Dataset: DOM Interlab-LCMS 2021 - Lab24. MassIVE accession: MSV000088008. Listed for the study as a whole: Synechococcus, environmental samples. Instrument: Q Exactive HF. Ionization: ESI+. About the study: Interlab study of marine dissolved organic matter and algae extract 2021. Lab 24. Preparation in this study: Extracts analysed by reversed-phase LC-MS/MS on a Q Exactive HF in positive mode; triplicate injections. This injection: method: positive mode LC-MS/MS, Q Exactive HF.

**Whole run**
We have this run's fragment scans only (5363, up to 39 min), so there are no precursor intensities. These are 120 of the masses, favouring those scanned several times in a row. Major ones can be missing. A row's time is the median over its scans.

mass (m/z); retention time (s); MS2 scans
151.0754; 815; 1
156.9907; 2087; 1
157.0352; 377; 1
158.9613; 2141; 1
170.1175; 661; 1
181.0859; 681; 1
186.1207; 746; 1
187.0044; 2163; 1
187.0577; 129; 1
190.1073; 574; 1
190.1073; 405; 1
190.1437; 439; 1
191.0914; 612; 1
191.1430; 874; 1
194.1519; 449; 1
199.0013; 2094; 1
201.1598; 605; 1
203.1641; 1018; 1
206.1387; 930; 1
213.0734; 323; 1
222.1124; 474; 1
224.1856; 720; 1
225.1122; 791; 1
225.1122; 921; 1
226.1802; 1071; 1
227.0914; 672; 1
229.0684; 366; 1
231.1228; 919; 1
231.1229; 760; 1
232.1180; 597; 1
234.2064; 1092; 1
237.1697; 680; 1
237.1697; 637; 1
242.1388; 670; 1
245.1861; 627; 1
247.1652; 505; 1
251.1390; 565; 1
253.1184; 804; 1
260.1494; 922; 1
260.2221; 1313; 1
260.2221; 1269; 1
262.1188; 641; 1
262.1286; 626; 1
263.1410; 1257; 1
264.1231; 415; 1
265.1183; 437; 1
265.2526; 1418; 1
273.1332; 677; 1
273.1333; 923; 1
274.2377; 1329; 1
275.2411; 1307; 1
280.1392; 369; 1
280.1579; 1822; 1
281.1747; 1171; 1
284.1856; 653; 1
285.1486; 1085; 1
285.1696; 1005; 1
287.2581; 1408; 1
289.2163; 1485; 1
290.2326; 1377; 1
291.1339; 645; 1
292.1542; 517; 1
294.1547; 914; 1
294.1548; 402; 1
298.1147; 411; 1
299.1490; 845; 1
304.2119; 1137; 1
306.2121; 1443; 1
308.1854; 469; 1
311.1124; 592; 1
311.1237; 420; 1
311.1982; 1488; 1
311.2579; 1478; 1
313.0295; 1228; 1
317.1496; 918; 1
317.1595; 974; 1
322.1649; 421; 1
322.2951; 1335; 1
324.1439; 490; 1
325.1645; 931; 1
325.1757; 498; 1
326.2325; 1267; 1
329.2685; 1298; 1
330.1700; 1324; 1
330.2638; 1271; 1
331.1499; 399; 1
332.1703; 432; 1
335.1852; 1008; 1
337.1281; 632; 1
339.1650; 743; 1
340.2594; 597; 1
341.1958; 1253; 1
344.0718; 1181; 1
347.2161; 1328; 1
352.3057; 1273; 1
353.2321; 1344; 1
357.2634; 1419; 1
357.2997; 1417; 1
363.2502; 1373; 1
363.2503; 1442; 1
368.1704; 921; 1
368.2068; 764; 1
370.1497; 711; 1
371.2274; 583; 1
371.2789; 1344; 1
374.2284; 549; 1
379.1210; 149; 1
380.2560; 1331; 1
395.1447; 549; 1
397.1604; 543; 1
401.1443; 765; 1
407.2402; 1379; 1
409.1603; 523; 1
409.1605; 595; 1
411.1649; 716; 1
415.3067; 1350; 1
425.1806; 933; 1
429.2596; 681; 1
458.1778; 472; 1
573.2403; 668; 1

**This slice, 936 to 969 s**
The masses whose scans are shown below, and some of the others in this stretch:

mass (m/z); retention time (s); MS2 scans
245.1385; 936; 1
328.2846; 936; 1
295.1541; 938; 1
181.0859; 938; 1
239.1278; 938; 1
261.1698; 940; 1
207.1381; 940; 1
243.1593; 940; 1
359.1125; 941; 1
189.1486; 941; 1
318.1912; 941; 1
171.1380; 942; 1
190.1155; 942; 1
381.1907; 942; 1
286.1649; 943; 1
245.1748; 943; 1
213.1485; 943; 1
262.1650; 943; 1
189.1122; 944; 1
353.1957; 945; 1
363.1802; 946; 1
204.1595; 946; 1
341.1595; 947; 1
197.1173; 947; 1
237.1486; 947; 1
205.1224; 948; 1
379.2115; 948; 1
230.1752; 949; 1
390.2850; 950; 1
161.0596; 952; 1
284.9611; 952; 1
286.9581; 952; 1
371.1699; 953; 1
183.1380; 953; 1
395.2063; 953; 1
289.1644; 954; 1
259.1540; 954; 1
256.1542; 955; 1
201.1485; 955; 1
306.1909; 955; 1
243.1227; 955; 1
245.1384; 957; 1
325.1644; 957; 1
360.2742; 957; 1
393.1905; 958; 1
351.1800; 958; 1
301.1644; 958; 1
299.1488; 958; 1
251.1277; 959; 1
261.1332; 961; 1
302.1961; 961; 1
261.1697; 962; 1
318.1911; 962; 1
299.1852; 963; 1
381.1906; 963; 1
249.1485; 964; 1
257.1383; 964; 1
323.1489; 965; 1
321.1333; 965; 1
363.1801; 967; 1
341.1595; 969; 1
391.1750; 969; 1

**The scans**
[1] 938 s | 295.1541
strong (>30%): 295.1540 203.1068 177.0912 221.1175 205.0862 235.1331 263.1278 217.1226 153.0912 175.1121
The ion is C16H23O5+. Estimated probability 0.99.
Peak formulas, by exact mass: 153.0912 C9H13O2+ (C7H10O3 lost) | 175.1121 C12H15O+ (C4H8O4 lost) | 177.0912 C11H13O2+ (C5H10O3 lost) | 203.1068 C13H15O2+ (C3H8O3 lost) | 205.0862 C12H13O3+ (C4H10O2 lost) | 217.1226 C14H17O2+ (C2H6O3 lost) | 221.1175 C13H17O3+ (C3H6O2 lost) | 235.1331 C14H19O3+ (C2H4O2 lost) | 263.1278 C15H19O4+ (CH4O lost) | 295.1540 precursor

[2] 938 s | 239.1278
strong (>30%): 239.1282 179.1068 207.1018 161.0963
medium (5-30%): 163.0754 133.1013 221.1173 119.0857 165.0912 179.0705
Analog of Methyl jasmonate (CCC=CCC1C(=O)CCC1CC(=O)OC); mass difference +13.9793, +O -H2. (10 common, 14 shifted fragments) That gives C13H18O4 ([M+H]+). The scaffold is a hypothesis.
Peak formulas, by exact mass: 119.0857 C9H11+ (C4H8O4 lost) | 133.1013 C10H13+ (C3H6O4 lost) | 161.0963 C11H13O+ (C2H6O3 lost) | 163.0754 C10H11O2+ (C3H8O2 lost) | 165.0912 C10H13O2+ (C3H6O2 lost) | 179.0705 C10H11O3+ (C3H8O lost) | 179.1068 C11H15O2+ (C2H4O2 lost) | 207.1018 C12H15O3+ (CH4O lost) | 221.1173 C13H17O3+ (H2O lost) | 239.1282 precursor

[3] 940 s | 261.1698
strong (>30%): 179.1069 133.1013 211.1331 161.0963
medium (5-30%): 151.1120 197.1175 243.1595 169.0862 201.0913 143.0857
Ion C13H25O5+, likely [M+H]+ of C13H24O5; structure open. Estimated probability 0.98.
Peak formulas, by exact mass: 133.1013 C10H13+ | 143.0857 C11H11+ | 151.1120 C10H15O+ | 161.0963 C11H13O+ | 179.1069 C11H15O2+ | 197.1175 C11H17O3+ | 211.1331 C12H19O3+ | 243.1595 C13H23O4+ (H2O lost)

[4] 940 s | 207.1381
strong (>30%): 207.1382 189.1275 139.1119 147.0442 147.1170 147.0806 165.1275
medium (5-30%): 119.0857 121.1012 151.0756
The ion is C13H19O2+. Estimated probability 1.00.
Peak formulas, by exact mass: 119.0857 C9H11+ (C4H8O2 lost) | 121.1012 C9H13+ (C4H6O2 lost) | 139.1119 C9H15O+ (C4H4O lost) | 147.0806 C10H11O+ (C3H8O lost) | 147.1170 C11H15+ (C2H4O2 lost) | 151.0756 C9H11O2+ (C4H8 lost) | 165.1275 C11H17O+ (C2H2O lost) | 189.1275 C13H17O+ (H2O lost) | 207.1382 precursor

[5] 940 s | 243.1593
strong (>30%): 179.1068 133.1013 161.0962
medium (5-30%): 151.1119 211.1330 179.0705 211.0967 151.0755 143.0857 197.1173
Ion C13H23O4+, likely [M+H]+ of C13H22O4; structure open. Estimated probability 0.97.
Peak formulas, by exact mass: 133.1013 C10H13+ | 143.0857 C11H11+ | 151.1119 C10H15O+ (C3H8O3 lost) | 161.0962 C11H13O+ | 179.1068 C11H15O2+ | 197.1173 C11H17O3+ (C2H6O lost) | 211.1330 C12H19O3+ (CH4O lost)
Possible structures for C13H22O4 [M+H]+ (probability): dimethyl undec-3-enedioate, COC(=O)CC=CCCCCCCC(=O)OC: 26% | dimethyl 5-methylidenedecanedioate, C=C(CCCCC(=O)OC)CCCC(=O)OC: 5% | none of these: 69%

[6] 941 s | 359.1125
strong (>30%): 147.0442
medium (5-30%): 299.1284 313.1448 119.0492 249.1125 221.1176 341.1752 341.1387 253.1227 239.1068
Tentative composition C19H19O7+. Estimated probability 0.72.
Peak formulas, by exact mass: 119.0492 C8H7O+ | 147.0442 C9H7O2+ | 239.1068 C16H15O2+ (C3H4O5 lost) | 253.1227 C17H17O2+ (C2H2O5 lost)

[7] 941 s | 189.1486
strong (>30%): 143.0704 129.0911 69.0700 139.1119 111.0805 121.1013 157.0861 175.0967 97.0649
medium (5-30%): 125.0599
Ion C10H21O3+, likely [M+H]+ of C10H20O3; structure open. Estimated probability 0.99.
Peak formulas, by exact mass: 69.0700 C5H9+ (C5H12O3 lost) | 97.0649 C6H9O+ | 111.0805 C7H11O+ | 121.1013 C9H13+ | 129.0911 C7H13O2+ (C3H8O lost) | 139.1119 C9H15O+

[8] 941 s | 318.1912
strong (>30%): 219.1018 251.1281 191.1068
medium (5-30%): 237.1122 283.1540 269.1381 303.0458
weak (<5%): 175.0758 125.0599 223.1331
Ion C15H28NO6+, likely [M+NH4]+ of C15H24O6; structure open. Estimated probability 0.99.
Peak formulas, by exact mass: 125.0599 C7H9O2+ (C8H19NO4 lost) | 191.1068 C12H15O2+ | 219.1018 C13H15O3+ | 237.1122 C13H17O4+ | 251.1281 C14H19O4+ | 269.1381 C14H21O5+ | 283.1540 C15H23O5+ (H2O + NH3 lost)

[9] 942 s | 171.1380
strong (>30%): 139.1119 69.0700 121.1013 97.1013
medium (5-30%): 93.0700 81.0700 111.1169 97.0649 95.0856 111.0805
A weak lead: FA 9:1 methyl ester, C10H18O2, [M+H]+. Estimated probability 0.51.
Peak formulas, by exact mass: 69.0700 C5H9+ (C5H10O2 lost) | 81.0700 C6H9+ (C4H10O2 lost) | 93.0700 C7H9+ | 95.0856 C7H11+ (C3H8O2 lost) | 97.0649 C6H9O+ (C4H10O lost) | 97.1013 C7H13+ (C3H6O2 lost) | 111.0805 C7H11O+ (C3H8O lost) | 111.1169 C8H15+ (C2H4O2 lost) | 121.1013 C9H13+ | 139.1119 C9H15O+ (CH4O lost)

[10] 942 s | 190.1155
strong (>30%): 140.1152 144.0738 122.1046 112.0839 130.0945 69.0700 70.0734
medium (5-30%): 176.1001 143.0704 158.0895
The ion is C9H17O4+. The selected precursor is its M+1 isotope peak.

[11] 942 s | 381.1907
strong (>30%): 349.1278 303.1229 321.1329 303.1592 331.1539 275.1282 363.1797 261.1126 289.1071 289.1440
Ion C20H29O7+, likely [M+H]+ of C20H28O7; structure open. Estimated probability 0.95.
Peak formulas, by exact mass: 261.1126 C15H17O4+ (C5H12O3 lost) | 275.1282 C16H19O4+ (C4H10O3 lost) | 289.1440 C17H21O4+ (C3H8O3 lost) | 303.1229 C17H19O5+ | 303.1592 C18H23O4+ (C2H6O3 lost) | 321.1329 C17H21O6+ (C3H8O lost) | 331.1539 C19H23O5+ | 363.1797 C20H27O6+ (H2O lost)

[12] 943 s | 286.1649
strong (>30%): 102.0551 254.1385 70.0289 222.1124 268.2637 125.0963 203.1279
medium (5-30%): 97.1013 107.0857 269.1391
The ion is C14H24NO5+. Estimated probability 0.99.
Peak formulas, by exact mass: 70.0289 C3H4NO+ | 97.1013 C7H13+ (C7H11NO5 lost) | 102.0551 C4H8NO2+ (C10H16O3 lost) | 107.0857 C8H11+ (C6H13NO5 lost) | 125.0963 C8H13O+ (C6H11NO4 lost) | 203.1279 C10H19O4+ (C4H5NO lost) | 222.1124 C12H16NO3+ | 254.1385 C13H20NO4+ (CH4O lost) | 269.1391 C14H21O5+ (NH3 lost)

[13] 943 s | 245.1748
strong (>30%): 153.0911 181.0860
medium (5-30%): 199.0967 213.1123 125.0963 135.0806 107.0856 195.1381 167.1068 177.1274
Ion C13H25O4+, likely [M+H]+ of C13H24O4; structure open. Some main peaks are unassigned, so the spectrum may be mixed.

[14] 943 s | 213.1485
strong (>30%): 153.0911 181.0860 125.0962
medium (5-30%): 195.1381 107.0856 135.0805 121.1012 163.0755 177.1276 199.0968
Ion C12H21O3+, likely [M+H]+ of C12H20O3; structure open. Estimated probability 0.81.
Peak formulas, by exact mass: 107.0856 C8H11+ (C4H10O3 lost) | 121.1012 C9H13+ (C3H8O3 lost) | 125.0962 C8H13O+ (C4H8O2 lost) | 135.0805 C9H11O+ | 153.0911 C9H13O2+ (C3H8O lost) | 177.1276 C12H17O+ (2 H2O lost) | 195.1381 C12H19O2+ (H2O lost)

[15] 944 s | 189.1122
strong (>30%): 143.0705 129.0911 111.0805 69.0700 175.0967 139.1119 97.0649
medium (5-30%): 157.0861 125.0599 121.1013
The ion is C9H17O4+. Estimated probability 1.00.
Peak formulas, by exact mass: 69.0700 C5H9+ (C4H8O4 lost) | 97.0649 C6H9O+ (C3H8O3 lost) | 111.0805 C7H11O+ (C2H6O3 lost) | 125.0599 C7H9O2+ | 129.0911 C7H13O2+ (C2H4O2 lost) | 143.0705 C7H11O3+ (C2H6O lost) | 157.0861 C8H13O3+ (CH4O lost) | 175.0967 C8H15O4+ (CH2 lost)

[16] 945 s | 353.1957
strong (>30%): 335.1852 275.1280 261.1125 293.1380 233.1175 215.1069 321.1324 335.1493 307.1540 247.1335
Ion C19H29O6+, likely [M+H]+ of C19H28O6; structure open. Estimated probability 0.80.
Peak formulas, by exact mass: 233.1175 C14H17O3+ (C5H12O3 lost) | 247.1335 C15H19O3+ (C4H10O3 lost) | 275.1280 C16H19O4+ | 293.1380 C16H21O5+ (C3H8O lost) | 307.1540 C17H23O5+ (C2H6O lost) | 335.1852 C19H27O5+ (H2O lost)

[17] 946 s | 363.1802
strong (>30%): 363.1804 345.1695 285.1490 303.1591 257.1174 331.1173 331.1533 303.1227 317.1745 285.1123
The ion is C20H27O6+. Estimated probability 1.00.
Peak formulas, by exact mass: 257.1174 C16H17O3+ (C4H10O3 lost) | 285.1123 C17H17O4+ | 285.1490 C18H21O3+ (C2H6O3 lost) | 303.1227 C17H19O5+ (C3H8O lost) | 303.1591 C18H23O4+ (C2H4O2 lost) | 317.1745 C19H25O4+ (CH2O2 lost) | 331.1533 C19H23O5+ (CH4O lost) | 345.1695 C20H25O5+ (H2O lost) | 363.1804 precursor

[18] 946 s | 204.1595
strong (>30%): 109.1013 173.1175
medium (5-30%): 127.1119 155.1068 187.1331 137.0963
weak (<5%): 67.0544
The ion is C10H22NO3+. Estimated probability 1.00.
Peak formulas, by exact mass: 109.1013 C8H13+ | 127.1119 C8H15O+ (C2H7NO2 lost) | 137.0963 C9H13O+ | 155.1068 C9H15O2+ | 173.1175 C9H17O3+ (CH5N lost) | 187.1331 C10H19O3+ (NH3 lost)

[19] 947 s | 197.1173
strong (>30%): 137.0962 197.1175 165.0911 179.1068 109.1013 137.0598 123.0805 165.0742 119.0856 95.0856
The ion is C11H17O3+. Estimated probability 1.00.
Peak formulas, by exact mass: 95.0856 C7H11+ (C4H6O3 lost) | 109.1013 C8H13+ (C3H4O3 lost) | 119.0856 C9H11+ (C2H6O3 lost) | 123.0805 C8H11O+ (C3H6O2 lost) | 137.0598 C8H9O2+ (C3H8O lost) | 137.0962 C9H13O+ (C2H4O2 lost) | 165.0911 C10H13O2+ (CH4O lost) | 179.1068 C11H15O2+ (H2O lost) | 197.1175 precursor

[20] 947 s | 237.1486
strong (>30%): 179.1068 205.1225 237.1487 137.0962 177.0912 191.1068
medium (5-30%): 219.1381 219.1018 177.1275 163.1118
The ion is C14H21O3+. Estimated probability 1.00.
Peak formulas, by exact mass: 137.0962 C9H13O+ (C5H8O2 lost) | 163.1118 C11H15O+ (C3H6O2 lost) | 177.0912 C11H13O2+ (C3H8O lost) | 177.1275 C12H17O+ (C2H4O2 lost) | 179.1068 C11H15O2+ (C3H6O lost) | 191.1068 C12H15O2+ (C2H6O lost) | 205.1225 C13H17O2+ (CH4O lost) | 219.1381 C14H19O2+ (H2O lost) | 237.1487 precursor

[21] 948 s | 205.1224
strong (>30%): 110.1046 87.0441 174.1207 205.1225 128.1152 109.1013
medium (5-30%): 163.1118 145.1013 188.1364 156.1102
Tentative composition C13H17O2+. Some main peaks are unassigned, so the spectrum may be mixed.

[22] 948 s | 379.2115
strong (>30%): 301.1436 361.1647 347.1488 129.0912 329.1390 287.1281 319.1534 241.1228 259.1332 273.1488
Tentative composition C21H31O6+. Estimated probability 0.64.
Peak formulas, by exact mass: 129.0912 C7H13O2+ | 259.1332 C16H19O3+ (C5H12O3 lost) | 273.1488 C17H21O3+ (C4H10O3 lost) | 301.1436 C18H21O4+ | 319.1534 C18H23O5+ (C3H8O lost)

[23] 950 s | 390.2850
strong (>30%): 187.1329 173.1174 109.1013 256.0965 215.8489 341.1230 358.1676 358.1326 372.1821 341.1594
By mass alone: 173.1174 C9H17O3+, 109.1013 C8H13+.

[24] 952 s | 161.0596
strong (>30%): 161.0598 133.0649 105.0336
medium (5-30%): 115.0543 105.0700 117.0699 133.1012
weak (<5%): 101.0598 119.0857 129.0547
Ion C10H9O2+, likely [M+H]+ of C10H8O2; structure open. Estimated probability 0.89.
Peak formulas, by exact mass: 105.0336 C7H5O+ (C3H4O lost) | 105.0700 C8H9+ (C2O2 lost) | 115.0543 C9H7+ (CH2O2 lost) | 117.0699 C9H9+ (CO2 lost) | 133.0649 C9H9O+ (CO lost) | 161.0598 precursor

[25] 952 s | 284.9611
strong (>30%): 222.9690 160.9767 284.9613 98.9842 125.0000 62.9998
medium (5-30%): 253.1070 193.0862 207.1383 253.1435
[M+H]+ of C6H12Cl3O4P, probably Tris(2-chloroethyl) phosphate, O=P(OCCCl)(OCCCl)OCCCl. Estimated probability 0.71.
Possible structures for C6H12Cl3O4P [M+H]+ (probability): Tris(2-chloroethyl) phosphate, O=P(OCCCl)(OCCCl)OCCCl: 71% | none of these: 29%

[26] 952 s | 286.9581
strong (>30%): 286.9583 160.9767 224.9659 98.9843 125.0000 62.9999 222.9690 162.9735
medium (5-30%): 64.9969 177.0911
Tentative composition C6H13Cl3O4P+. The selected precursor is its M+2 isotope peak.

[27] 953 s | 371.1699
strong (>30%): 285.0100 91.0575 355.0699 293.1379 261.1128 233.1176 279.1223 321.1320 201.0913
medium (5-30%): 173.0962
Ion C18H27O8+, likely [M+H]+ of C18H26O8; structure open. Estimated probability 0.86.
Peak formulas, by exact mass: 173.0962 C12H13O+ (C6H14O7 lost) | 201.0913 C13H13O2+ | 233.1176 C14H17O3+ (C4H10O5 lost) | 261.1128 C15H17O4+ | 279.1223 C15H19O5+ (C3H8O3 lost) | 293.1379 C16H21O5+ (C2H6O3 lost)

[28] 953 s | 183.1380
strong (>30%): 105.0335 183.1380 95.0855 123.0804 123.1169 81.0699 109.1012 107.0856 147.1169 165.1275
The ion is C11H19O2+. Estimated probability 1.00.
Peak formulas, by exact mass: 81.0699 C6H9+ (C5H10O2 lost) | 95.0855 C7H11+ (C4H8O2 lost) | 107.0856 C8H11+ (C3H8O2 lost) | 109.1012 C8H13+ (C3H6O2 lost) | 123.0804 C8H11O+ (C3H8O lost) | 123.1169 C9H15+ (C2H4O2 lost) | 147.1169 C11H15+ (2 H2O lost) | 165.1275 C11H17O+ (H2O lost) | 183.1380 precursor

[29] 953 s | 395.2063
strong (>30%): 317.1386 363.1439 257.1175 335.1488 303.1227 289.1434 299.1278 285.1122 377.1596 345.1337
Ion C21H31O7+, likely [M+H]+ of C21H30O7; structure open. Estimated probability 0.89.
Peak formulas, by exact mass: 289.1434 C17H21O4+ (C4H10O3 lost) | 299.1278 C18H19O4+ | 317.1386 C18H21O5+ | 335.1488 C18H23O6+ (C3H8O lost)

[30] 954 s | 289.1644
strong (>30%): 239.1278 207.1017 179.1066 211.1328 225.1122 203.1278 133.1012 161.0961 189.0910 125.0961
Ion C14H25O6+, likely [M+H]+ of C14H24O6; structure open. Estimated probability 0.91.
Peak formulas, by exact mass: 125.0961 C8H13O+ (C6H12O5 lost) | 133.1012 C10H13+ | 161.0961 C11H13O+ | 179.1066 C11H15O2+ | 189.0910 C12H13O2+ | 203.1278 C10H19O4+ (C4H6O2 lost) | 207.1017 C12H15O3+ | 211.1328 C12H19O3+ (C2H6O3 lost) | 225.1122 C12H17O4+ | 239.1278 C13H19O4+

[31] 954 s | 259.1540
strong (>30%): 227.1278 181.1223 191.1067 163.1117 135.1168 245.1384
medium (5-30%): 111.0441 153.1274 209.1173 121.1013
Ion C13H23O5+, likely [M+H]+ of C13H22O5; structure open. Estimated probability 0.96.
Peak formulas, by exact mass: 111.0441 C6H7O2+ (C7H16O3 lost) | 121.1013 C9H13+ (C4H10O5 lost) | 135.1168 C10H15+ (C3H8O5 lost) | 153.1274 C10H17O+ (C3H6O4 lost) | 163.1117 C11H15O+ | 181.1223 C11H17O2+ (C2H6O3 lost) | 191.1067 C12H15O2+ | 209.1173 C12H17O3+ | 227.1278 C12H19O4+ (CH4O lost) | 245.1384 C12H21O5+ (CH2 lost)

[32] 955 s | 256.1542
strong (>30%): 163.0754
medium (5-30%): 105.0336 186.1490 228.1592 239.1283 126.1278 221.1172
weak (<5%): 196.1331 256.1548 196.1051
The ion is C13H22NO4+. Estimated probability 0.98.
Peak formulas, by exact mass: 105.0336 C7H5O+ | 163.0754 C10H11O2+ | 186.1490 C10H20NO2+ (C3H2O2 lost) | 196.1331 C11H18NO2+ (C2H4O2 lost) | 221.1172 C13H17O3+ (H2O + NH3 lost) | 228.1592 C12H22NO3+ (CO lost) | 239.1283 C13H19O4+ (NH3 lost) | 256.1548 precursor

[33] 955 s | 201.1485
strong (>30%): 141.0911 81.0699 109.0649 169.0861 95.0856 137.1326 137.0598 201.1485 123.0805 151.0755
Ion C11H21O3+, likely [M+H]+ of C11H20O3; structure open. Estimated probability 0.98.
Peak formulas, by exact mass: 81.0699 C6H9+ (C5H12O3 lost) | 95.0856 C7H11+ (C4H10O3 lost) | 109.0649 C7H9O+ | 123.0805 C8H11O+ | 137.1326 C10H17+ (CH2O2 + H2O lost) | 141.0911 C8H13O2+ (C3H8O lost) | 201.1485 precursor

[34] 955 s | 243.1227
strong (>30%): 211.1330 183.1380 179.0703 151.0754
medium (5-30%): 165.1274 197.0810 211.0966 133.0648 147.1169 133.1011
Ion C12H19O5+, likely [M+H]+ of C12H18O5; structure open. Estimated probability 0.85.
Peak formulas, by exact mass: 133.0648 C9H9O+ | 133.1011 C10H13+ (C2H6O5 lost) | 147.1169 C11H15+ (CH4O5 lost) | 151.0754 C9H11O2+ (C3H8O3 lost) | 165.1274 C11H17O+ (CH2O4 lost) | 179.0703 C10H11O3+ | 197.0810 C10H13O4+ (C2H6O lost) | 211.0966 C11H15O4+ (CH4O lost)

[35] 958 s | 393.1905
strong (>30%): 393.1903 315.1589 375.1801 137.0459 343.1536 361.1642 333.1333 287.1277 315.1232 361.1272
Ion C21H29O7+, likely [M+H]+ of C21H28O7; structure open. Estimated probability 0.77.
Peak formulas, by exact mass: 287.1277 C17H19O4+ (C4H10O3 lost) | 315.1232 C18H19O5+ | 315.1589 C19H23O4+ (C2H6O3 lost) | 333.1333 C18H21O6+ (C3H8O lost) | 343.1536 C20H23O5+ | 361.1642 C20H25O6+ (CH4O lost) | 375.1801 C21H27O6+ (H2O lost) | 393.1903 precursor

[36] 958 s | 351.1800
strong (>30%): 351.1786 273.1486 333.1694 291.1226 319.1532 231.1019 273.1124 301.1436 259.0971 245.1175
Ion C19H27O6+, likely [M+H]+ of C19H26O6; structure open. Estimated probability 0.87.
Peak formulas, by exact mass: 231.1019 C14H15O3+ (C5H12O3 lost) | 245.1175 C15H17O3+ (C4H10O3 lost) | 273.1124 C16H17O4+ | 273.1486 C17H21O3+ (C2H6O3 lost) | 291.1226 C16H19O5+ (C3H8O lost) | 301.1436 C18H21O4+ | 333.1694 C19H25O5+ (H2O lost) | 351.1786 precursor

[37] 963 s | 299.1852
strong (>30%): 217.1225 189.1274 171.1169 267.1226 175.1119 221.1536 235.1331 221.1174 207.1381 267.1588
Ion C16H27O5+, likely [M+H]+ of C16H26O5; structure open. Estimated probability 0.86.
Peak formulas, by exact mass: 171.1169 C13H15+ | 189.1274 C13H17O+ | 207.1381 C13H19O2+ (C3H8O3 lost) | 217.1225 C14H17O2+ | 221.1174 C13H17O3+ | 221.1536 C14H21O2+ (C2H6O3 lost) | 235.1331 C14H19O3+ | 267.1588 C15H23O4+ (CH4O lost)

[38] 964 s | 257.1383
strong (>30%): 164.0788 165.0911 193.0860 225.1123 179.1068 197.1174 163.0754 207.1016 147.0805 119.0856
Ion C13H21O5+, likely [M+H]+ of C13H20O5; structure open. Estimated probability 0.86.
Peak formulas, by exact mass: 119.0856 C9H11+ (C4H10O5 lost) | 147.0805 C10H11O+ | 163.0754 C10H11O2+ | 165.0911 C10H13O2+ (C3H8O3 lost) | 179.1068 C11H15O2+ (C2H6O3 lost) | 193.0860 C11H13O3+ | 197.1174 C11H17O3+ (C2H4O2 lost) | 207.1016 C12H15O3+ | 225.1123 C12H17O4+ (CH4O lost)

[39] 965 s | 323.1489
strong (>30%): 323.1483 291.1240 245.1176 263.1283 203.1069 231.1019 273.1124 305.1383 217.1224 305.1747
Ion C17H23O6+, likely [M+H]+ of C17H22O6; structure open. Estimated probability 0.85.
Peak formulas, by exact mass: 203.1069 C13H15O2+ (C4H8O4 lost) | 217.1224 C14H17O2+ (C3H6O4 lost) | 231.1019 C14H15O3+ (C3H8O3 lost) | 245.1176 C15H17O3+ (C2H6O3 lost) | 263.1283 C15H19O4+ (C2H4O2 lost) | 273.1124 C16H17O4+ | 305.1383 C17H21O5+ (H2O lost) | 323.1483 precursor

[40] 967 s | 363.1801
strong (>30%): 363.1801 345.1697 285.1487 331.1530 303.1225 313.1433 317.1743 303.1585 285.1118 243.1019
Ion C20H27O6+, likely [M+H]+ of C20H26O6; structure open. Estimated probability 0.89.
Peak formulas, by exact mass: 243.1019 C15H15O3+ (C5H12O3 lost) | 285.1118 C17H17O4+ | 285.1487 C18H21O3+ (C2H6O3 lost) | 303.1225 C17H19O5+ (C3H8O lost) | 303.1585 C18H23O4+ (C2H4O2 lost) | 313.1433 C19H21O4+ | 317.1743 C19H25O4+ (CH2O2 lost) | 345.1697 C20H25O5+ (H2O lost) | 363.1801 precursor

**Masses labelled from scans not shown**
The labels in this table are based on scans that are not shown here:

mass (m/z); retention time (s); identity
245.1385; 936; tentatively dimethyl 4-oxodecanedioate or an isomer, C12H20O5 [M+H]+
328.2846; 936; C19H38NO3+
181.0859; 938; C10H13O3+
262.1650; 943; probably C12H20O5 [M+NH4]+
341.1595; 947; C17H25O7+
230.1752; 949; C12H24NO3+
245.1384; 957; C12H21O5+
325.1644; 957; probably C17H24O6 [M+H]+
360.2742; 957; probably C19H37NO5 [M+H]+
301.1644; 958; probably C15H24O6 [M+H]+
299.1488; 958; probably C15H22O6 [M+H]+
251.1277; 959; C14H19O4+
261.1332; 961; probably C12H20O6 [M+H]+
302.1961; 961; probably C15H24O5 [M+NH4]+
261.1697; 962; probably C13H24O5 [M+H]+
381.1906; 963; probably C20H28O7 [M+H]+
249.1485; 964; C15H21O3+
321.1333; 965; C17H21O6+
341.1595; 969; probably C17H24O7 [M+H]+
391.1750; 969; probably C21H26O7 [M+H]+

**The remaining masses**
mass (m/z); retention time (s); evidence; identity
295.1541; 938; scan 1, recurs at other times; C16H23O5+ (perhaps background, or a peak's tail)
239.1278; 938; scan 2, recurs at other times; probably C13H18O4 [M+H]+ (perhaps background, or a peak's tail)
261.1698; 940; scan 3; probably C13H24O5 [M+H]+
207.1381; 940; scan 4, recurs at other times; C13H19O2+ (perhaps background, or a peak's tail)
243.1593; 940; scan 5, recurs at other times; probably C13H22O4 [M+H]+ (perhaps background, or a peak's tail)
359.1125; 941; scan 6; tentatively C19H19O7+
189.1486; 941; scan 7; probably C10H20O3 [M+H]+
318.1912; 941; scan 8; probably C15H24O6 [M+NH4]+
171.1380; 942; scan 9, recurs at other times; tentatively FA 9:1 methyl ester, C10H18O2 [M+H]+ (perhaps background, or a peak's tail)
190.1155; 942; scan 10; perhaps an isotope peak of C9H17O4+
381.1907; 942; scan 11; probably C20H28O7 [M+H]+
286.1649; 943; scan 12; C14H24NO5+
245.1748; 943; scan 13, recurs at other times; probably C13H24O4 [M+H]+ (the spectrum may be mixed) (perhaps background, or a peak's tail)
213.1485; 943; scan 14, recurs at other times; probably C12H20O3 [M+H]+ (perhaps background, or a peak's tail)
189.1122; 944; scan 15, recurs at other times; C9H17O4+ (perhaps background, or a peak's tail)
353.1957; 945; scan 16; probably C19H28O6 [M+H]+
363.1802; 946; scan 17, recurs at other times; C20H27O6+ (perhaps background, or a peak's tail)
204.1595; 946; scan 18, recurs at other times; C10H22NO3+ (perhaps background, or a peak's tail)
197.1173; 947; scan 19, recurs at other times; C11H17O3+ (perhaps background, or a peak's tail)
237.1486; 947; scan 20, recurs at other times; C14H21O3+ (perhaps background, or a peak's tail)
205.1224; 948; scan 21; tentatively C13H17O2+ (the spectrum may be mixed)
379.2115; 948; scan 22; tentatively C21H31O6+
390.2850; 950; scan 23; unknown
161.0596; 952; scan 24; probably C10H8O2 [M+H]+
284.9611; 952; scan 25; likely Tris(2-chloroethyl) phosphate, C6H12Cl3O4P [M+H]+, usually a lab contaminant
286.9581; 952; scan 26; perhaps an isotope peak of C6H13Cl3O4P+
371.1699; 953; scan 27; probably C18H26O8 [M+H]+
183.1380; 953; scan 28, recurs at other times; C11H19O2+ (perhaps background, or a peak's tail)
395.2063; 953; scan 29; probably C21H30O7 [M+H]+
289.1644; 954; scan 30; probably C14H24O6 [M+H]+
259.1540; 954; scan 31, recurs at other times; probably C13H22O5 [M+H]+ (perhaps background, or a peak's tail)
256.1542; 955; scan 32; C13H22NO4+
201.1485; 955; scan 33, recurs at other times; probably C11H20O3 [M+H]+ (perhaps background, or a peak's tail)
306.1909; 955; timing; probably [M+NH4]+ of the molecule that gives 289.1644 (C14H24O6)
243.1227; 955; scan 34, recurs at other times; probably C12H18O5 [M+H]+ (perhaps background, or a peak's tail)
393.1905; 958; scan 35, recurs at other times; probably C21H28O7 [M+H]+ (perhaps background, or a peak's tail)
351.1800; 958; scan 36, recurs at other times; probably C19H26O6 [M+H]+ (perhaps background, or a peak's tail)
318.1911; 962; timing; probably [M+NH4]+ of the molecule that gives 301.1644 (C15H24O6)
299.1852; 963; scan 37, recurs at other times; probably C16H26O5 [M+H]+ (perhaps background, or a peak's tail)
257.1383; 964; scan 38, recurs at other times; probably C13H20O5 [M+H]+ (perhaps background, or a peak's tail)
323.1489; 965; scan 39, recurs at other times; probably C17H22O6 [M+H]+ (perhaps background, or a peak's tail)
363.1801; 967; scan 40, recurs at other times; probably C20H26O6 [M+H]+ (perhaps background, or a peak's tail)

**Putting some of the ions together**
- At 954 s, 2 masses probably come from one molecule, C14H24O6: 289.1644 [M+H]+ and 306.1909 [M+NH4]+.
- At 958 s, 2 masses probably come from one molecule, C15H24O6: 301.1644 [M+H]+ and 318.1911 [M+NH4]+.